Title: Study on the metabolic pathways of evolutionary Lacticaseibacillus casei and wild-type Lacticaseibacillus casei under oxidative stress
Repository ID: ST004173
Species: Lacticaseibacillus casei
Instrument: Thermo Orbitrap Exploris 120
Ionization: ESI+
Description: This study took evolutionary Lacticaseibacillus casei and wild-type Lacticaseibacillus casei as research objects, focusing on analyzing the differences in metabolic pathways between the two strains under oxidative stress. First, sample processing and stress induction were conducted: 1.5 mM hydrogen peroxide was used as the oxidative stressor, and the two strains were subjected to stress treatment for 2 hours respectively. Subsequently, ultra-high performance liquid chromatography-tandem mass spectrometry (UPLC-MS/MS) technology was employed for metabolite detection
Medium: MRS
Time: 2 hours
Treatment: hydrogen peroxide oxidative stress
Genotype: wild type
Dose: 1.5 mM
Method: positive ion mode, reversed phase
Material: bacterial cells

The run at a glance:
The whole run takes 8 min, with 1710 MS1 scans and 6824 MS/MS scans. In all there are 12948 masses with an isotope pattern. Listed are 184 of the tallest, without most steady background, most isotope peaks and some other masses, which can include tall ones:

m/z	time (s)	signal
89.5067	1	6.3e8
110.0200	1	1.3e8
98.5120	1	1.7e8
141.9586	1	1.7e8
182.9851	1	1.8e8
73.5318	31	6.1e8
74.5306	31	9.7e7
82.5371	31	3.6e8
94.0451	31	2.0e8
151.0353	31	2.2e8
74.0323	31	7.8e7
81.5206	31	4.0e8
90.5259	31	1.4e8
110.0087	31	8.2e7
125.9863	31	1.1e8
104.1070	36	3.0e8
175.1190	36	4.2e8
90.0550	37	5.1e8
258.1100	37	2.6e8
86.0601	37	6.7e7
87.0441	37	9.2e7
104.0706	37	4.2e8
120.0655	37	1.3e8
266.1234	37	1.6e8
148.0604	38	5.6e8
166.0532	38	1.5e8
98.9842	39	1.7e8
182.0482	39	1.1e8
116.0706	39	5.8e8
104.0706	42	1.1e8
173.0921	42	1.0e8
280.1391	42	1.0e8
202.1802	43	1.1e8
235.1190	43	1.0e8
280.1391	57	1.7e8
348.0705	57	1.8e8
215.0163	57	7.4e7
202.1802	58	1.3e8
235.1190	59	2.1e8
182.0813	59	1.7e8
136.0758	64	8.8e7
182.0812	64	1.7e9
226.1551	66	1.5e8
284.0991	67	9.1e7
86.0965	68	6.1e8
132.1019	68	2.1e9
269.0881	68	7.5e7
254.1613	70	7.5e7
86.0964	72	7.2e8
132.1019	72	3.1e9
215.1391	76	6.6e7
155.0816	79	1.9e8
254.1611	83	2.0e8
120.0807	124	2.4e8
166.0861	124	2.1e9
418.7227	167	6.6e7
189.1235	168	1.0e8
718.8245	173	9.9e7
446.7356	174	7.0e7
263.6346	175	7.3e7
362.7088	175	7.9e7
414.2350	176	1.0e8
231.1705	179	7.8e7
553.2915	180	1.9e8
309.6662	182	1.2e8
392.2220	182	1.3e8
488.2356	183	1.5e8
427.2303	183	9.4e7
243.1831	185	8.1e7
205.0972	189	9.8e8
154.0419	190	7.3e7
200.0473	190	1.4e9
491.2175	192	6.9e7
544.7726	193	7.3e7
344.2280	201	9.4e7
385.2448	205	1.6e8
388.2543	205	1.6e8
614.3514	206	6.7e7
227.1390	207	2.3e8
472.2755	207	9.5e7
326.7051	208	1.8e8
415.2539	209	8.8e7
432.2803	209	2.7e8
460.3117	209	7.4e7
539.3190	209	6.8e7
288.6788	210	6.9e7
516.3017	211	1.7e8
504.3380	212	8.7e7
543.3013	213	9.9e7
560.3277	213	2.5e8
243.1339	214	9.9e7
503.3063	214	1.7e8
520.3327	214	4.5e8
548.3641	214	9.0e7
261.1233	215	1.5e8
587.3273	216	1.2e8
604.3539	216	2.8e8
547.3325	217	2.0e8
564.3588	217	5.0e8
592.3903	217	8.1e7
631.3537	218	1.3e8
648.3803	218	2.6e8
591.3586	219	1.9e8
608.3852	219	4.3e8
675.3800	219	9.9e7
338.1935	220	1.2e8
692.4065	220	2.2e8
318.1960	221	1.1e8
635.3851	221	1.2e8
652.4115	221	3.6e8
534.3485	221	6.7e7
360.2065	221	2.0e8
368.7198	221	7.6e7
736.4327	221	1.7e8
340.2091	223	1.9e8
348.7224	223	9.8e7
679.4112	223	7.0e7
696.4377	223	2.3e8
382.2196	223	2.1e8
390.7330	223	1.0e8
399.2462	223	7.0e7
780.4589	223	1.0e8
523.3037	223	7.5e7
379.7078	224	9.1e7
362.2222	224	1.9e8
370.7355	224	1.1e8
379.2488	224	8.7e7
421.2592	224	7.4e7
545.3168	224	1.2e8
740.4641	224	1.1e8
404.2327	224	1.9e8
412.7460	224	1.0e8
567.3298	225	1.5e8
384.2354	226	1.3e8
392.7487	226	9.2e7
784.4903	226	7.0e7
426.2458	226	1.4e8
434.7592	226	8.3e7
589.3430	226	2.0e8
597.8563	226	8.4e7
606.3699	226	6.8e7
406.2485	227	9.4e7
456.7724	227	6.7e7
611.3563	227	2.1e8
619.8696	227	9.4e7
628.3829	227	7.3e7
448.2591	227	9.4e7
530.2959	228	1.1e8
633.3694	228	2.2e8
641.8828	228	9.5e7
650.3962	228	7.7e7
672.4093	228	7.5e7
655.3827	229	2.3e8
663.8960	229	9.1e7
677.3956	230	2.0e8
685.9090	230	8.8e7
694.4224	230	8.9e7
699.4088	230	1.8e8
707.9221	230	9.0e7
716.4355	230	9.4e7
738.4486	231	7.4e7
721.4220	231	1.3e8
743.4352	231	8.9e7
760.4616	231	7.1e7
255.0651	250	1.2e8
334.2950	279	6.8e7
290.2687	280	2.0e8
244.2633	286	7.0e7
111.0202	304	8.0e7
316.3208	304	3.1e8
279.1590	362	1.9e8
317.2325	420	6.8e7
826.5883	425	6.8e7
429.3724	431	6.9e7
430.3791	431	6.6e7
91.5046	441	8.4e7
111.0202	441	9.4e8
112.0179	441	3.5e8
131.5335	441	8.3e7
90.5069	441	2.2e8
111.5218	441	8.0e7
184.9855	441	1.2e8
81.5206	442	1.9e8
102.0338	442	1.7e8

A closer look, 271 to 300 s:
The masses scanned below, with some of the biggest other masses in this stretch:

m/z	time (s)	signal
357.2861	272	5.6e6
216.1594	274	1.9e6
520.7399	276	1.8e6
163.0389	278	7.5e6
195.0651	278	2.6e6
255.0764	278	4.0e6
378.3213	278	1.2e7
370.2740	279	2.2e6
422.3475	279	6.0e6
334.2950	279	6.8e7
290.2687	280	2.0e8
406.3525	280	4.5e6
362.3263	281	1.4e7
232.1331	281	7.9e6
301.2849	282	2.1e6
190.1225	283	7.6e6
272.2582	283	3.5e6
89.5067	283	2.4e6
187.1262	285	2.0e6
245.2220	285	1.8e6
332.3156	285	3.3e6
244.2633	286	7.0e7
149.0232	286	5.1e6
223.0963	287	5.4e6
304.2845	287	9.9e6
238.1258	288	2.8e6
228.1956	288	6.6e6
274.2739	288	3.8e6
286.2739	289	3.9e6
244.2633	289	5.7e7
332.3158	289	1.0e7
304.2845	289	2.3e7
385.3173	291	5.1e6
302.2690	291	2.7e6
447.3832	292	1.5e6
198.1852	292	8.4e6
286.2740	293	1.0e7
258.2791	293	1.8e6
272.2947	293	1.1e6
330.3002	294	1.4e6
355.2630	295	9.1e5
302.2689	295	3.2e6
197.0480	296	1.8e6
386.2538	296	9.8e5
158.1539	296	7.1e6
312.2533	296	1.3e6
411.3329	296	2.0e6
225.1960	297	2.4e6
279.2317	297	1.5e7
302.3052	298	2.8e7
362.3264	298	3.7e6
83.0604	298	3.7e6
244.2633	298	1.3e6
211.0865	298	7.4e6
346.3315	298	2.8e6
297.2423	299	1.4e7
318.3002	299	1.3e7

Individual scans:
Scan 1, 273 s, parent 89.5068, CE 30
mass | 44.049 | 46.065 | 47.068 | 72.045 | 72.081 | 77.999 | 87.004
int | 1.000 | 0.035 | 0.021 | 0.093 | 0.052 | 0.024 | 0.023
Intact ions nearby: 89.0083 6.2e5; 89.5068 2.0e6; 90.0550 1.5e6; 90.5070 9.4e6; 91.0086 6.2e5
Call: No formula scored well. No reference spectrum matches. The spectrum may be mixed.

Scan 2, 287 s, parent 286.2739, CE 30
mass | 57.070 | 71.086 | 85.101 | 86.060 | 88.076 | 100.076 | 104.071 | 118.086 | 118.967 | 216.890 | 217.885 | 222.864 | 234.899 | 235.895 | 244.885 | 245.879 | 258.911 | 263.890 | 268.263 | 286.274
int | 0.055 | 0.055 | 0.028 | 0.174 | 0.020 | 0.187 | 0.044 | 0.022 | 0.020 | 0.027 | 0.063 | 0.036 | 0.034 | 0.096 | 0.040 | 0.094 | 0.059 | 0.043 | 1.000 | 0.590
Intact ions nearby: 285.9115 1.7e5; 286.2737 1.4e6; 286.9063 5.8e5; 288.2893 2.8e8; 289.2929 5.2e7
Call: The ion is C17H36NO2+. Possibly formed in the source. Confidence 1.00.
Assigned peaks: m/z 57.070 C4H9+; m/z 71.086 C5H11+; m/z 86.060 C4H8NO+; m/z 100.076 C5H10NO+; m/z 104.071 C4H10NO2+; m/z 268.263 C17H34NO+; m/z 286.274 C17H36NO2+ precursor

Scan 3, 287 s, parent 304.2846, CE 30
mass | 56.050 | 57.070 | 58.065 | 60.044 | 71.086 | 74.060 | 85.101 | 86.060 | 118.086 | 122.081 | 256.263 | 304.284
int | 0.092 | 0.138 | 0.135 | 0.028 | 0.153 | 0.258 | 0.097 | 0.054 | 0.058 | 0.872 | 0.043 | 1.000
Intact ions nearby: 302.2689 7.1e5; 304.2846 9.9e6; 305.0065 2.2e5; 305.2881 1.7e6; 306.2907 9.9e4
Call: The ion is C17H38NO3+. Confidence 0.96.
Assigned peaks: m/z 56.050 C3H6N+; m/z 57.070 C4H9+; m/z 58.065 C3H8N+; m/z 71.086 C5H11+; m/z 74.060 C3H8NO+; m/z 85.101 C6H13+; m/z 86.060 C4H8NO+; m/z 118.086 C5H12NO2+; m/z 122.081 C4H12NO3+; m/z 256.263 C16H34NO+; m/z 304.284 C17H38NO3+ precursor

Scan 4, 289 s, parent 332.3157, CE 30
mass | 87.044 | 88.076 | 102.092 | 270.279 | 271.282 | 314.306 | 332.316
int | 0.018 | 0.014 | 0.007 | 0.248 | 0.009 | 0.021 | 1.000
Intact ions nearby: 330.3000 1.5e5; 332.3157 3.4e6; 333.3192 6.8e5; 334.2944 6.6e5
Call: Likely formula C19H41NO3 ([M+H]+, ion C19H42NO3+). Confidence 0.84.
Structure candidates for C19H41NO3 [M+H]+, most likely first: CCCCCCCCCCCCCN(CCO)CCOCCO (in silico), p=16%; something else, p=84%
Assigned peaks: m/z 87.044 C4H7O2+; m/z 88.076 C4H10NO+; m/z 270.279 C17H36NO+; m/z 314.306 C19H40NO2+; m/z 332.316 C19H42NO3+ precursor

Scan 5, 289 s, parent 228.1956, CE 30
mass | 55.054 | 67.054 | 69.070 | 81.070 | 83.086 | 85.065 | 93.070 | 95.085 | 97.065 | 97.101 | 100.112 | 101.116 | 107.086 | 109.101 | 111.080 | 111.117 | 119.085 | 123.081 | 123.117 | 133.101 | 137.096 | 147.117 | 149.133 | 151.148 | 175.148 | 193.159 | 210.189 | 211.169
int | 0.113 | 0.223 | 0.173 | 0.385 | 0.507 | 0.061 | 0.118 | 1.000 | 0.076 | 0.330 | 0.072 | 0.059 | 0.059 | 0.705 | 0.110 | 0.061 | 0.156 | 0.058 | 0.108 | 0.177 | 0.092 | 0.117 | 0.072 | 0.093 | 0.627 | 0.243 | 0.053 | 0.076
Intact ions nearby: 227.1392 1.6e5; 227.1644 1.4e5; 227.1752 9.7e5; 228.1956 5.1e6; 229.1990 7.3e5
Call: The ion is C13H26NO2+. Confidence 1.00. Likely class: Fatty Acyls.
Assigned peaks: m/z 55.054 C4H7+; m/z 67.054 C5H7+; m/z 69.070 C5H9+; m/z 81.070 C6H9+; m/z 83.086 C6H11+; m/z 85.065 C5H9O+; m/z 93.070 C7H9+; m/z 95.085 C7H11+; m/z 97.065 C6H9O+; m/z 97.101 C7H13+; m/z 100.112 C6H14N+; m/z 107.086 C8H11+; m/z 109.101 C8H13+; m/z 111.080 C7H11O+; m/z 111.117 C8H15+; m/z 119.085 C9H11+; m/z 123.081 C8H11O+; m/z 123.117 C9H15+; m/z 133.101 C10H13+; m/z 147.117 C11H15+; m/z 149.133 C11H17+; m/z 151.148 C11H19+; m/z 175.148 C13H19+; m/z 193.159 C13H21O+; m/z 211.169 C13H23O2+

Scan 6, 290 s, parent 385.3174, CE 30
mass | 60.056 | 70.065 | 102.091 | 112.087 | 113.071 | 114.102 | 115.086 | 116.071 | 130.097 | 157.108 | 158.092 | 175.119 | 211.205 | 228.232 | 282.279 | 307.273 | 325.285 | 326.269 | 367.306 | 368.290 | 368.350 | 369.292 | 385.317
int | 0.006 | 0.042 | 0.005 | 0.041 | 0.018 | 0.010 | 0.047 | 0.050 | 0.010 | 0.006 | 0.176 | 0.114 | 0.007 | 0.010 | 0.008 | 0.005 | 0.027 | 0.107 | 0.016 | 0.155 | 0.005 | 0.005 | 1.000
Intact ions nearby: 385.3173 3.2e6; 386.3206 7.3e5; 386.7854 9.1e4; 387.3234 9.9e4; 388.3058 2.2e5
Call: Likely formula C20H40N4O3 ([M+H]+, ion C20H41N4O3+). Confidence 0.99. Likely class: Carboxylic acids and derivatives.
Structure candidates for C20H40N4O3 [M+H]+, most likely first: C14:0 N-Acyl Arginine, CCCCCCCCCCCCCC(=O)NC(CCCN=C(N)N)C(=O)O, p=21%; something else, p=79%
Assigned peaks: m/z 70.065 C4H8N+; m/z 112.087 C5H10N3+; m/z 113.071 C5H9N2O+; m/z 114.102 C5H12N3+; m/z 115.086 C5H11N2O+; m/z 116.071 C5H10NO2+; m/z 130.097 C5H12N3O+; m/z 158.092 C6H12N3O2+; m/z 175.119 C6H15N4O2+; m/z 228.232 C14H30NO+; m/z 282.279 C18H36NO+; m/z 325.285 C19H37N2O2+; m/z 326.269 C19H36NO3+; m/z 367.306 C20H39N4O2+; m/z 368.290 C20H38N3O3+; m/z 385.317 C20H41N4O3+ precursor

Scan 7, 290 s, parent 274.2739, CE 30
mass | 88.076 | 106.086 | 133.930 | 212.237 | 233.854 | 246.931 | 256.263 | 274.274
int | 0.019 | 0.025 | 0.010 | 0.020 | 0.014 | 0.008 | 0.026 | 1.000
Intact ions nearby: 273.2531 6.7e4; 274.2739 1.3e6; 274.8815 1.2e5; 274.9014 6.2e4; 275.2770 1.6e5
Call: Likely formula C16H35NO2 ([M+H]+, ion C16H36NO2+). Confidence 0.89.
Structure candidates, most likely first: Lauryldiethanolamine, CCCCCCCCCCCCN(CCO)CCO as [M+H]+, p=33%; Palmitic acid, CCCCCCCCCCCCCCCC(=O)O as [M+NH4]+, p=3%; something else, p=64%
Assigned peaks: m/z 88.076 C4H10NO+; m/z 106.086 C4H12NO2+; m/z 212.237 C14H30N+; m/z 256.263 C16H34NO+; m/z 274.274 C16H36NO2+ precursor

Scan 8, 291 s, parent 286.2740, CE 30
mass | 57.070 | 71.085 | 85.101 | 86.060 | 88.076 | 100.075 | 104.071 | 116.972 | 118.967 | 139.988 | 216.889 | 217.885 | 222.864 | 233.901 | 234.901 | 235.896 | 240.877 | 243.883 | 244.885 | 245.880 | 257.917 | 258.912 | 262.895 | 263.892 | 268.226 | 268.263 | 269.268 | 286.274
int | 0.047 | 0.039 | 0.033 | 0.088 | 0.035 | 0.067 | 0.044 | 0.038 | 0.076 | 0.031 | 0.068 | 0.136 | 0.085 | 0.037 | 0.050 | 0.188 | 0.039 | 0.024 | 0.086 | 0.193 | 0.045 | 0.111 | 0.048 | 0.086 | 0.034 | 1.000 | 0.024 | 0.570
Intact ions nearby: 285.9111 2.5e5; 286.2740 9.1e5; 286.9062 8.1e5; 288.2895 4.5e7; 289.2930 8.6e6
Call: The ion is C17H36NO2+. Confidence 0.92.
Assigned peaks: m/z 57.070 C4H9+; m/z 86.060 C4H8NO+; m/z 100.075 C5H10NO+; m/z 104.071 C4H10NO2+; m/z 268.263 C17H34NO+; m/z 286.274 C17H36NO2+ precursor

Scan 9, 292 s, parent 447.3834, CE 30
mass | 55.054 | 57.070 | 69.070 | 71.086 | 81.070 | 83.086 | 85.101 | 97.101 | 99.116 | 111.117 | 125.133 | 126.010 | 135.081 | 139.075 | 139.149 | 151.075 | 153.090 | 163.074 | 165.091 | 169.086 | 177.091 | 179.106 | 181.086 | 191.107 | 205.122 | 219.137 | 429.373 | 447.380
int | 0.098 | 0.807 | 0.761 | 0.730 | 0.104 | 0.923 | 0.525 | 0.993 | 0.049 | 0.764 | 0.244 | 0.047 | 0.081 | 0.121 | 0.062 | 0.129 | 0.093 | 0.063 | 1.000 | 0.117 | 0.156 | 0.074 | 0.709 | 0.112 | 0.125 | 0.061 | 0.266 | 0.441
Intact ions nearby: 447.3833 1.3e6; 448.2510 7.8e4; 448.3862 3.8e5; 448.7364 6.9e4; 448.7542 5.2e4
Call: The ion is C29H51O3+. Confidence 1.00. Likely class: Prenol lipids.
Assigned peaks: m/z 55.054 C4H7+; m/z 57.070 C4H9+; m/z 69.070 C5H9+; m/z 71.086 C5H11+; m/z 81.070 C6H9+; m/z 83.086 C6H11+; m/z 85.101 C6H13+; m/z 97.101 C7H13+; m/z 99.116 C7H15+; m/z 111.117 C8H15+; m/z 125.133 C9H17+; m/z 135.081 C9H11O+; m/z 139.075 C8H11O2+; m/z 139.149 C10H19+; m/z 151.075 C9H11O2+; m/z 153.090 C9H13O2+; m/z 163.074 C10H11O2+; m/z 165.091 C10H13O2+; m/z 169.086 C9H13O3+; m/z 177.091 C11H13O2+; m/z 179.106 C11H15O2+; m/z 181.086 C10H13O3+; m/z 191.107 C12H15O2+; m/z 205.122 C13H17O2+; m/z 219.137 C14H19O2+; m/z 429.373 C29H49O2+; m/z 447.380 C29H51O3+ precursor

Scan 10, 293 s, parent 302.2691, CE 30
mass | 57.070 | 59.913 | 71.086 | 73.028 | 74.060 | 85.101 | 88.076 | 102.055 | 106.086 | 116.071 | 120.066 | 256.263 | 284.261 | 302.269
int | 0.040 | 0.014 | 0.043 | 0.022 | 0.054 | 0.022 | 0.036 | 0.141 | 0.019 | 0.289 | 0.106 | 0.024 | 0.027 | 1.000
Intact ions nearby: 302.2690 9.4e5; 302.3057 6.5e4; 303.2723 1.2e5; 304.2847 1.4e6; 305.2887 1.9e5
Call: Likely formula C17H35NO3 ([M+H]+, ion C17H36NO3+). Confidence 0.97.
Assigned peaks: m/z 57.070 C4H9+; m/z 71.086 C5H11+; m/z 73.028 C3H5O2+; m/z 74.060 C3H8NO+; m/z 85.101 C6H13+; m/z 88.076 C4H10NO+; m/z 102.055 C4H8NO2+; m/z 106.086 C4H12NO2+; m/z 116.071 C5H10NO2+; m/z 120.066 C4H10NO3+; m/z 256.263 C16H34NO+; m/z 302.269 C17H36NO3+ precursor

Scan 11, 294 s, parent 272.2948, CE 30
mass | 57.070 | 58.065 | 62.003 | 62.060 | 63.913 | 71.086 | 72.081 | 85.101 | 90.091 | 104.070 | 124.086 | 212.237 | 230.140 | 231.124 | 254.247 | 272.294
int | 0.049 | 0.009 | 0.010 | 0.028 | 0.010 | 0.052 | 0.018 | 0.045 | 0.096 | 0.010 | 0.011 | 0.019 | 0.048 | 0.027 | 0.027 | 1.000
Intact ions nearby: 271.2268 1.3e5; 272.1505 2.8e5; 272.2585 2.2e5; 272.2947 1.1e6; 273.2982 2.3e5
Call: Likely formula C17H37NO ([M+H]+, ion C17H38NO+). Confidence 0.95.
Structure candidates for C17H37NO [M+H]+, most likely first: CCCCCCCCCCCCCC(C)NCCO (in silico), p=17%; something else, p=83%
Assigned peaks: m/z 57.070 C4H9+; m/z 58.065 C3H8N+; m/z 62.060 C2H8NO+; m/z 71.086 C5H11+; m/z 72.081 C4H10N+; m/z 85.101 C6H13+; m/z 90.091 C4H12NO+; m/z 212.237 C14H30N+; m/z 272.294 C17H38NO+ precursor

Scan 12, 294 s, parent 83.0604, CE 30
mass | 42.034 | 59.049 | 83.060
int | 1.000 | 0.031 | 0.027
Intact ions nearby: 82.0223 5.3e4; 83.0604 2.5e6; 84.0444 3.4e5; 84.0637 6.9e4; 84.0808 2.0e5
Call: The ion is C4H7N2+. Possibly formed in the source. Confidence 0.99.
Assigned peaks: m/z 42.034 C2H4N+; m/z 83.060 C4H7N2+ precursor

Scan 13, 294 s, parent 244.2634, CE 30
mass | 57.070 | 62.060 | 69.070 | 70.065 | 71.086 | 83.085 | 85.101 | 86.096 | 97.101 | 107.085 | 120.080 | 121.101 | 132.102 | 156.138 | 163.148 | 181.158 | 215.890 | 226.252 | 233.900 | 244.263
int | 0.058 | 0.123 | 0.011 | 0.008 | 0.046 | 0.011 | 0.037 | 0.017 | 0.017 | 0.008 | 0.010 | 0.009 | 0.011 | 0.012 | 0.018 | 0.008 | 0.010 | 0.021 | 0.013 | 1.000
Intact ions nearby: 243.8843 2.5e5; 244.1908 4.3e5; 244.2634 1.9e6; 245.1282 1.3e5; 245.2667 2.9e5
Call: Likely formula C15H33NO ([M+H]+, ion C15H34NO+). Confidence 0.93.
Structure candidates for C15H33NO [M+H]+, most likely first: 2-(tridecan-2-ylamino)ethanol, CCCCCCCCCCCC(C)NCCO, p=15%; something else, p=85%
Assigned peaks: m/z 57.070 C4H9+; m/z 62.060 C2H8NO+; m/z 69.070 C5H9+; m/z 70.065 C4H8N+; m/z 71.086 C5H11+; m/z 83.085 C6H11+; m/z 85.101 C6H13+; m/z 86.096 C5H12N+; m/z 97.101 C7H13+; m/z 226.252 C15H32N+; m/z 244.263 C15H34NO+ precursor

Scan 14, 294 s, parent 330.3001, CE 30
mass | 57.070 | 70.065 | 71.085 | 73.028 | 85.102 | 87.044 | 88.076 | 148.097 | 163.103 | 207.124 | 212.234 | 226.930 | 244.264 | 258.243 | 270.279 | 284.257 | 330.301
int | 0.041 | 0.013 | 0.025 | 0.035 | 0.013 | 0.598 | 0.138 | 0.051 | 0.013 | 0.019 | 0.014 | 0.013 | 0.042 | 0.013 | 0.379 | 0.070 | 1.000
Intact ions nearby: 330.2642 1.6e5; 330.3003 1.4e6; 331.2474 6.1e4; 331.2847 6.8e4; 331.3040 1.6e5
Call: The ion is C19H40NO3+. Confidence 0.98.
Assigned peaks: m/z 57.070 C4H9+; m/z 71.085 C5H11+; m/z 73.028 C3H5O2+; m/z 87.044 C4H7O2+; m/z 88.076 C4H10NO+; m/z 148.097 C6H14NO3+; m/z 244.264 C15H34NO+; m/z 270.279 C17H36NO+; m/z 330.301 C19H40NO3+ precursor

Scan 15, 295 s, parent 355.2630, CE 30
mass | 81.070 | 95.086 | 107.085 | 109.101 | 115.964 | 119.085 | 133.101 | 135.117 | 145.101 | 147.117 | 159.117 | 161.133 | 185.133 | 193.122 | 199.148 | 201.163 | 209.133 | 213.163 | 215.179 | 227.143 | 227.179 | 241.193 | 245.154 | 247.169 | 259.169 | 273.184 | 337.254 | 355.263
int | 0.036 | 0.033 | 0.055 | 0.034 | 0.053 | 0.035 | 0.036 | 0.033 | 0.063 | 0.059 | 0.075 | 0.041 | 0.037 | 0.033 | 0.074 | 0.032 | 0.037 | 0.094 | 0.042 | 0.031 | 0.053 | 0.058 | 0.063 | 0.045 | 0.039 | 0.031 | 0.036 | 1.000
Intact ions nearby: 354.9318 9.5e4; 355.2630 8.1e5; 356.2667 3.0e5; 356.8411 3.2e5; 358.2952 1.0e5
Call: The ion is C24H35O2+. Confidence 1.00. Likely class: Steroids and steroid derivatives.
Assigned peaks: m/z 81.070 C6H9+; m/z 95.086 C7H11+; m/z 107.085 C8H11+; m/z 109.101 C8H13+; m/z 119.085 C9H11+; m/z 133.101 C10H13+; m/z 135.117 C10H15+; m/z 145.101 C11H13+; m/z 147.117 C11H15+; m/z 159.117 C12H15+; m/z 161.133 C12H17+; m/z 185.133 C14H17+; m/z 193.122 C12H17O2+; m/z 199.148 C15H19+; m/z 201.163 C15H21+; m/z 209.133 C16H17+; m/z 213.163 C16H21+; m/z 215.179 C16H23+; m/z 227.143 C16H19O+; m/z 227.179 C17H23+; m/z 245.154 C16H21O2+; m/z 247.169 C16H23O2+; m/z 259.169 C17H23O2+; m/z 273.184 C18H25O2+; m/z 337.254 C24H33O+; m/z 355.263 C24H35O2+ precursor

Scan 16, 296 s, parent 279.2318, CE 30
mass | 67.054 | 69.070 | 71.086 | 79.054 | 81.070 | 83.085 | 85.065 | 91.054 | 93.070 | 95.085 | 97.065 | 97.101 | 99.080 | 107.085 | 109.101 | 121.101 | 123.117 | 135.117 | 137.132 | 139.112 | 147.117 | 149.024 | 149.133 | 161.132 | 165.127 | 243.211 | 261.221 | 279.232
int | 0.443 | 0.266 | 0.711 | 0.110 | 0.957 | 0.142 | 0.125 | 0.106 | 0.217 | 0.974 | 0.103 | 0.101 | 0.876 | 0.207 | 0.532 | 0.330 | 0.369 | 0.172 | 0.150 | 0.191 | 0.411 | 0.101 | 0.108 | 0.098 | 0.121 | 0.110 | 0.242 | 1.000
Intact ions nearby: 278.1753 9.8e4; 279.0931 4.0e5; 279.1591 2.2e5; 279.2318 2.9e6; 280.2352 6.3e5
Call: The ion is C18H31O2+. Confidence 1.00. Likely class: Fatty Acyls.
Assigned peaks: m/z 67.054 C5H7+; m/z 69.070 C5H9+; m/z 71.086 C5H11+; m/z 79.054 C6H7+; m/z 81.070 C6H9+; m/z 83.085 C6H11+; m/z 85.065 C5H9O+; m/z 91.054 C7H7+; m/z 93.070 C7H9+; m/z 95.085 C7H11+; m/z 97.065 C6H9O+; m/z 97.101 C7H13+; m/z 99.080 C6H11O+; m/z 107.085 C8H11+; m/z 109.101 C8H13+; m/z 121.101 C9H13+; m/z 123.117 C9H15+; m/z 135.117 C10H15+; m/z 137.132 C10H17+; m/z 139.112 C9H15O+; m/z 147.117 C11H15+; m/z 149.133 C11H17+; m/z 161.132 C12H17+; m/z 165.127 C11H17O+; m/z 243.211 C18H27+; m/z 261.221 C18H29O+; m/z 279.232 C18H31O2+ precursor

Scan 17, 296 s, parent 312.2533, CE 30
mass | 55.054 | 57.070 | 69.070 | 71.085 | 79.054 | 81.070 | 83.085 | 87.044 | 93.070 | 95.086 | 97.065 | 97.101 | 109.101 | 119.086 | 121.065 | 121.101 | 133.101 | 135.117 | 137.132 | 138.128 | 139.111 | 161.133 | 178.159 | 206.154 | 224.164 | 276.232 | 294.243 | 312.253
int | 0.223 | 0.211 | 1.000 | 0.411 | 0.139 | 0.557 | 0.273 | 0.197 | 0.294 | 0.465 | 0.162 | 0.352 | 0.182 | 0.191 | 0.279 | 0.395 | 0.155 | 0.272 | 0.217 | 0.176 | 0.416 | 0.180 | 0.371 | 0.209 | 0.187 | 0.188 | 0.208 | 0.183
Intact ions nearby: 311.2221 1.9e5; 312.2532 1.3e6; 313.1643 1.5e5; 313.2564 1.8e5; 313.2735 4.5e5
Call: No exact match. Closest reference: 16-hydroxypalmitic acid, O=C(O)CCCCCCCCCCCCCCCO ([M+H-H2O]+ 255.2319), shifted by +57.0215 (+C2H3NO). Ion formula C18H34NO3+. Treat the relationship as a lead only.
Assigned peaks: m/z 55.054 C4H7+; m/z 57.070 C4H9+; m/z 69.070 C5H9+; m/z 71.085 C5H11+; m/z 79.054 C6H7+; m/z 81.070 C6H9+; m/z 83.085 C6H11+; m/z 93.070 C7H9+; m/z 95.086 C7H11+; m/z 97.065 C6H9O+; m/z 97.101 C7H13+; m/z 109.101 C8H13+; m/z 121.101 C9H13+; m/z 135.117 C10H15+; m/z 137.132 C10H17+; m/z 139.111 C9H15O+; m/z 224.164 C13H22NO2+; m/z 276.232 C18H30NO+; m/z 294.243 C18H32NO2+; m/z 312.253 C18H34NO3+ precursor

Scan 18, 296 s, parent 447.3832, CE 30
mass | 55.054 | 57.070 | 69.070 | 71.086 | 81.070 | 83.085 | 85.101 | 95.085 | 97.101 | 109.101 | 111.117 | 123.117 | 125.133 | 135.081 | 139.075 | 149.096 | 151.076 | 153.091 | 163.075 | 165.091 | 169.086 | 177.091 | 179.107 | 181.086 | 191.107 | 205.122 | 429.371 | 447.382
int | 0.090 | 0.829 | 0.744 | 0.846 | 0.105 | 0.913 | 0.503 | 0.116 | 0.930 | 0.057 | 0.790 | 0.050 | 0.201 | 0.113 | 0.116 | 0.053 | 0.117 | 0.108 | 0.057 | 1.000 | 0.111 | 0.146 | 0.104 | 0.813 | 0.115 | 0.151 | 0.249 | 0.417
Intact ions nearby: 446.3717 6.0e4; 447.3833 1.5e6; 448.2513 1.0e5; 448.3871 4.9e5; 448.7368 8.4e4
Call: Likely formula C29H50O3 ([M+H]+, ion C29H51O3+). Confidence 0.72. Likely class: Prenol lipids.
Assigned peaks: m/z 55.054 C4H7+; m/z 57.070 C4H9+; m/z 69.070 C5H9+; m/z 71.086 C5H11+; m/z 81.070 C6H9+; m/z 83.085 C6H11+; m/z 85.101 C6H13+; m/z 95.085 C7H11+; m/z 97.101 C7H13+; m/z 109.101 C8H13+; m/z 111.117 C8H15+; m/z 123.117 C9H15+; m/z 125.133 C9H17+; m/z 135.081 C9H11O+; m/z 139.075 C8H11O2+; m/z 149.096 C10H13O+; m/z 151.076 C9H11O2+; m/z 153.091 C9H13O2+; m/z 163.075 C10H11O2+; m/z 165.091 C10H13O2+; m/z 169.086 C9H13O3+; m/z 177.091 C11H13O2+; m/z 179.107 C11H15O2+; m/z 181.086 C10H13O3+; m/z 191.107 C12H15O2+; m/z 205.122 C13H17O2+; m/z 447.382 C29H51O3+ precursor

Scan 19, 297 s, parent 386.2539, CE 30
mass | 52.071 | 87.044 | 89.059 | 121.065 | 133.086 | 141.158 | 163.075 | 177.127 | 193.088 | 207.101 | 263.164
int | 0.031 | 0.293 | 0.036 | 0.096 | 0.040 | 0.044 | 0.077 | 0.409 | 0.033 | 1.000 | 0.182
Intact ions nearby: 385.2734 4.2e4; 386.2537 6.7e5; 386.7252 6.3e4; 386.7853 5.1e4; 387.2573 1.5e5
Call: The ion is C20H36NO6+. Confidence 1.00. Likely class: Benzene and substituted derivatives.
Assigned peaks: m/z 87.044 C4H7O2+; m/z 121.065 C8H9O+; m/z 133.086 C6H13O3+; m/z 163.075 C10H11O2+; m/z 177.127 C12H17O+; m/z 207.101 C12H15O3+

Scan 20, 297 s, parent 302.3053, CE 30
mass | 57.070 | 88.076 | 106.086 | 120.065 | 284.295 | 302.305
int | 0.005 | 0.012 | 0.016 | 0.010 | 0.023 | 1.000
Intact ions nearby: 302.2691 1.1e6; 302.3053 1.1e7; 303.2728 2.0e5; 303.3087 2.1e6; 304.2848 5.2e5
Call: The ion is C18H40NO2+. Confidence 1.00.
Assigned peaks: m/z 57.070 C4H9+; m/z 88.076 C4H10NO+; m/z 106.086 C4H12NO2+; m/z 284.295 C18H38NO+; m/z 302.305 C18H40NO2+ precursor

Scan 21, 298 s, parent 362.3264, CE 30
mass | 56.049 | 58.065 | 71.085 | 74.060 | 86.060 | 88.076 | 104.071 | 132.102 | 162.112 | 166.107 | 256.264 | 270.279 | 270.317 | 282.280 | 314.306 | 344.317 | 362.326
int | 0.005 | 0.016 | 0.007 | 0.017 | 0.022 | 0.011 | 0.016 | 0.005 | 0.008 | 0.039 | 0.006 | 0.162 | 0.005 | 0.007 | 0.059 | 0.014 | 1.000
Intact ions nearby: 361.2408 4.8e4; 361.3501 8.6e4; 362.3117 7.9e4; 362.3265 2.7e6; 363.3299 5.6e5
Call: The ion is C20H44NO4+. Confidence 0.97. Likely class: Organonitrogen compounds.
Structure candidates for C20H43NO4 [M+H]+, most likely first: 3-[2,3-dihydroxypropyl(tetradecyl)amino]propane-1,2-diol, CCCCCCCCCCCCCCN(CC(O)CO)CC(O)CO, p=23%; something else, p=77%
Assigned peaks: m/z 58.065 C3H8N+; m/z 71.085 C5H11+; m/z 74.060 C3H8NO+; m/z 86.060 C4H8NO+; m/z 88.076 C4H10NO+; m/z 104.071 C4H10NO2+; m/z 162.112 C7H16NO3+; m/z 166.107 C6H16NO4+; m/z 270.279 C17H36NO+; m/z 282.280 C18H36NO+; m/z 314.306 C19H40NO2+; m/z 344.317 C20H42NO3+; m/z 362.326 C20H44NO4+ precursor

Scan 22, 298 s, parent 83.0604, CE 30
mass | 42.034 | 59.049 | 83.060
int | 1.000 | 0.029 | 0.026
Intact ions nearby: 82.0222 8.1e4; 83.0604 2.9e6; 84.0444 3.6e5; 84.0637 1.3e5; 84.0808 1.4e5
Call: The ion is C4H7N2+. Possibly formed in the source. Confidence 0.99.
Assigned peaks: m/z 42.034 C2H4N+; m/z 83.060 C4H7N2+ precursor

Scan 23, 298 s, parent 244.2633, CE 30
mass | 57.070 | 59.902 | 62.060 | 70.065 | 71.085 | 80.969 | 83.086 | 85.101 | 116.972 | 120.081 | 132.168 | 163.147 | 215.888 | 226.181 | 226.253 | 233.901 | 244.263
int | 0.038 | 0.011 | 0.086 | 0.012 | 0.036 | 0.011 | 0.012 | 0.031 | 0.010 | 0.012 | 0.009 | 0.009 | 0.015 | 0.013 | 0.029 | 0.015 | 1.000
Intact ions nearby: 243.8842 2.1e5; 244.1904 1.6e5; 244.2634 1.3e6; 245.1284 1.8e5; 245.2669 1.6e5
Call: Likely formula C15H33NO ([M+H]+, ion C15H34NO+). Confidence 0.97.
Structure candidates for C15H33NO [M+H]+, most likely first: 2-(tridecan-2-ylamino)ethanol, CCCCCCCCCCCC(C)NCCO, p=15%; something else, p=85%
Assigned peaks: m/z 57.070 C4H9+; m/z 62.060 C2H8NO+; m/z 70.065 C4H8N+; m/z 71.085 C5H11+; m/z 83.086 C6H11+; m/z 85.101 C6H13+; m/z 226.253 C15H32N+; m/z 244.263 C15H34NO+ precursor

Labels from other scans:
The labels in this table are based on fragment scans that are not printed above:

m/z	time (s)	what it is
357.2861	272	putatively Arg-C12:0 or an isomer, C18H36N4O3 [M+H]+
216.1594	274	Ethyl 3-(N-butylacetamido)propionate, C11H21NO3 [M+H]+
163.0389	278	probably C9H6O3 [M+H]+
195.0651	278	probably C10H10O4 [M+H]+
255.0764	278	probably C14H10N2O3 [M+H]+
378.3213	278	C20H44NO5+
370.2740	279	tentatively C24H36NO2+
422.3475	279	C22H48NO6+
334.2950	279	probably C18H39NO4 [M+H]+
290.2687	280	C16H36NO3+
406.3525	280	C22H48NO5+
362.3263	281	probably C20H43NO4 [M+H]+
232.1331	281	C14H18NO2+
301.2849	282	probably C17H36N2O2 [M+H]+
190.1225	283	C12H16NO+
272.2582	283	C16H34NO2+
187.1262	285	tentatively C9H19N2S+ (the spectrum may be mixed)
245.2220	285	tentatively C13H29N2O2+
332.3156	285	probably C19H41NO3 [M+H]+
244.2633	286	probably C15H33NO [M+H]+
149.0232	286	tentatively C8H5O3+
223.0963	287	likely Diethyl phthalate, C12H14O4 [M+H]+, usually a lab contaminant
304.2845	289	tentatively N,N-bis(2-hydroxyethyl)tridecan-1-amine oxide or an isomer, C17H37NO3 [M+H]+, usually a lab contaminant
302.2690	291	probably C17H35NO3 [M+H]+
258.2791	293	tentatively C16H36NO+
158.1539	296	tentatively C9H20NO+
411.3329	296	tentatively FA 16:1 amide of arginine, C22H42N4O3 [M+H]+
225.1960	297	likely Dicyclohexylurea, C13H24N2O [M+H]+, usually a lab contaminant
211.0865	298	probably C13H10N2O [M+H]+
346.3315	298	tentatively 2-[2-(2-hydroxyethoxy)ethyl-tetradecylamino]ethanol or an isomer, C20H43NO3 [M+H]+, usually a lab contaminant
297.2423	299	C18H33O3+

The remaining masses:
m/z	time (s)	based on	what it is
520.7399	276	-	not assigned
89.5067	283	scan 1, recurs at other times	not assigned (perhaps background, or a peak's tail)
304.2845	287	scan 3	C17H38NO3+
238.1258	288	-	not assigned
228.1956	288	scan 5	C13H26NO2+
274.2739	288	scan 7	probably C16H35NO2 [M+H]+
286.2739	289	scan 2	C17H36NO2+
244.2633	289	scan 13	probably C15H33NO [M+H]+
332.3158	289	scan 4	probably C19H41NO3 [M+H]+
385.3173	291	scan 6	probably C20H40N4O3 [M+H]+
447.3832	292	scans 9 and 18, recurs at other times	probably C29H50O3 [M+H]+ (perhaps background, or a peak's tail)
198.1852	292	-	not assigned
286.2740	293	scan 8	C17H36NO2+
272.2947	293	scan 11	probably C17H37NO [M+H]+
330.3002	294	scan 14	C19H40NO3+
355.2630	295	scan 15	C24H35O2+
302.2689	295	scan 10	probably C17H35NO3 [M+H]+
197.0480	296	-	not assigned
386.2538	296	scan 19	C20H36NO6+
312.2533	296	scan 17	C18H34NO3+
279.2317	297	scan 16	C18H31O2+
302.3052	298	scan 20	C18H40NO2+
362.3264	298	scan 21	C20H44NO4+
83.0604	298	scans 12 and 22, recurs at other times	C4H7N2+ (perhaps background, or a peak's tail)
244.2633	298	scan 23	probably C15H33NO [M+H]+
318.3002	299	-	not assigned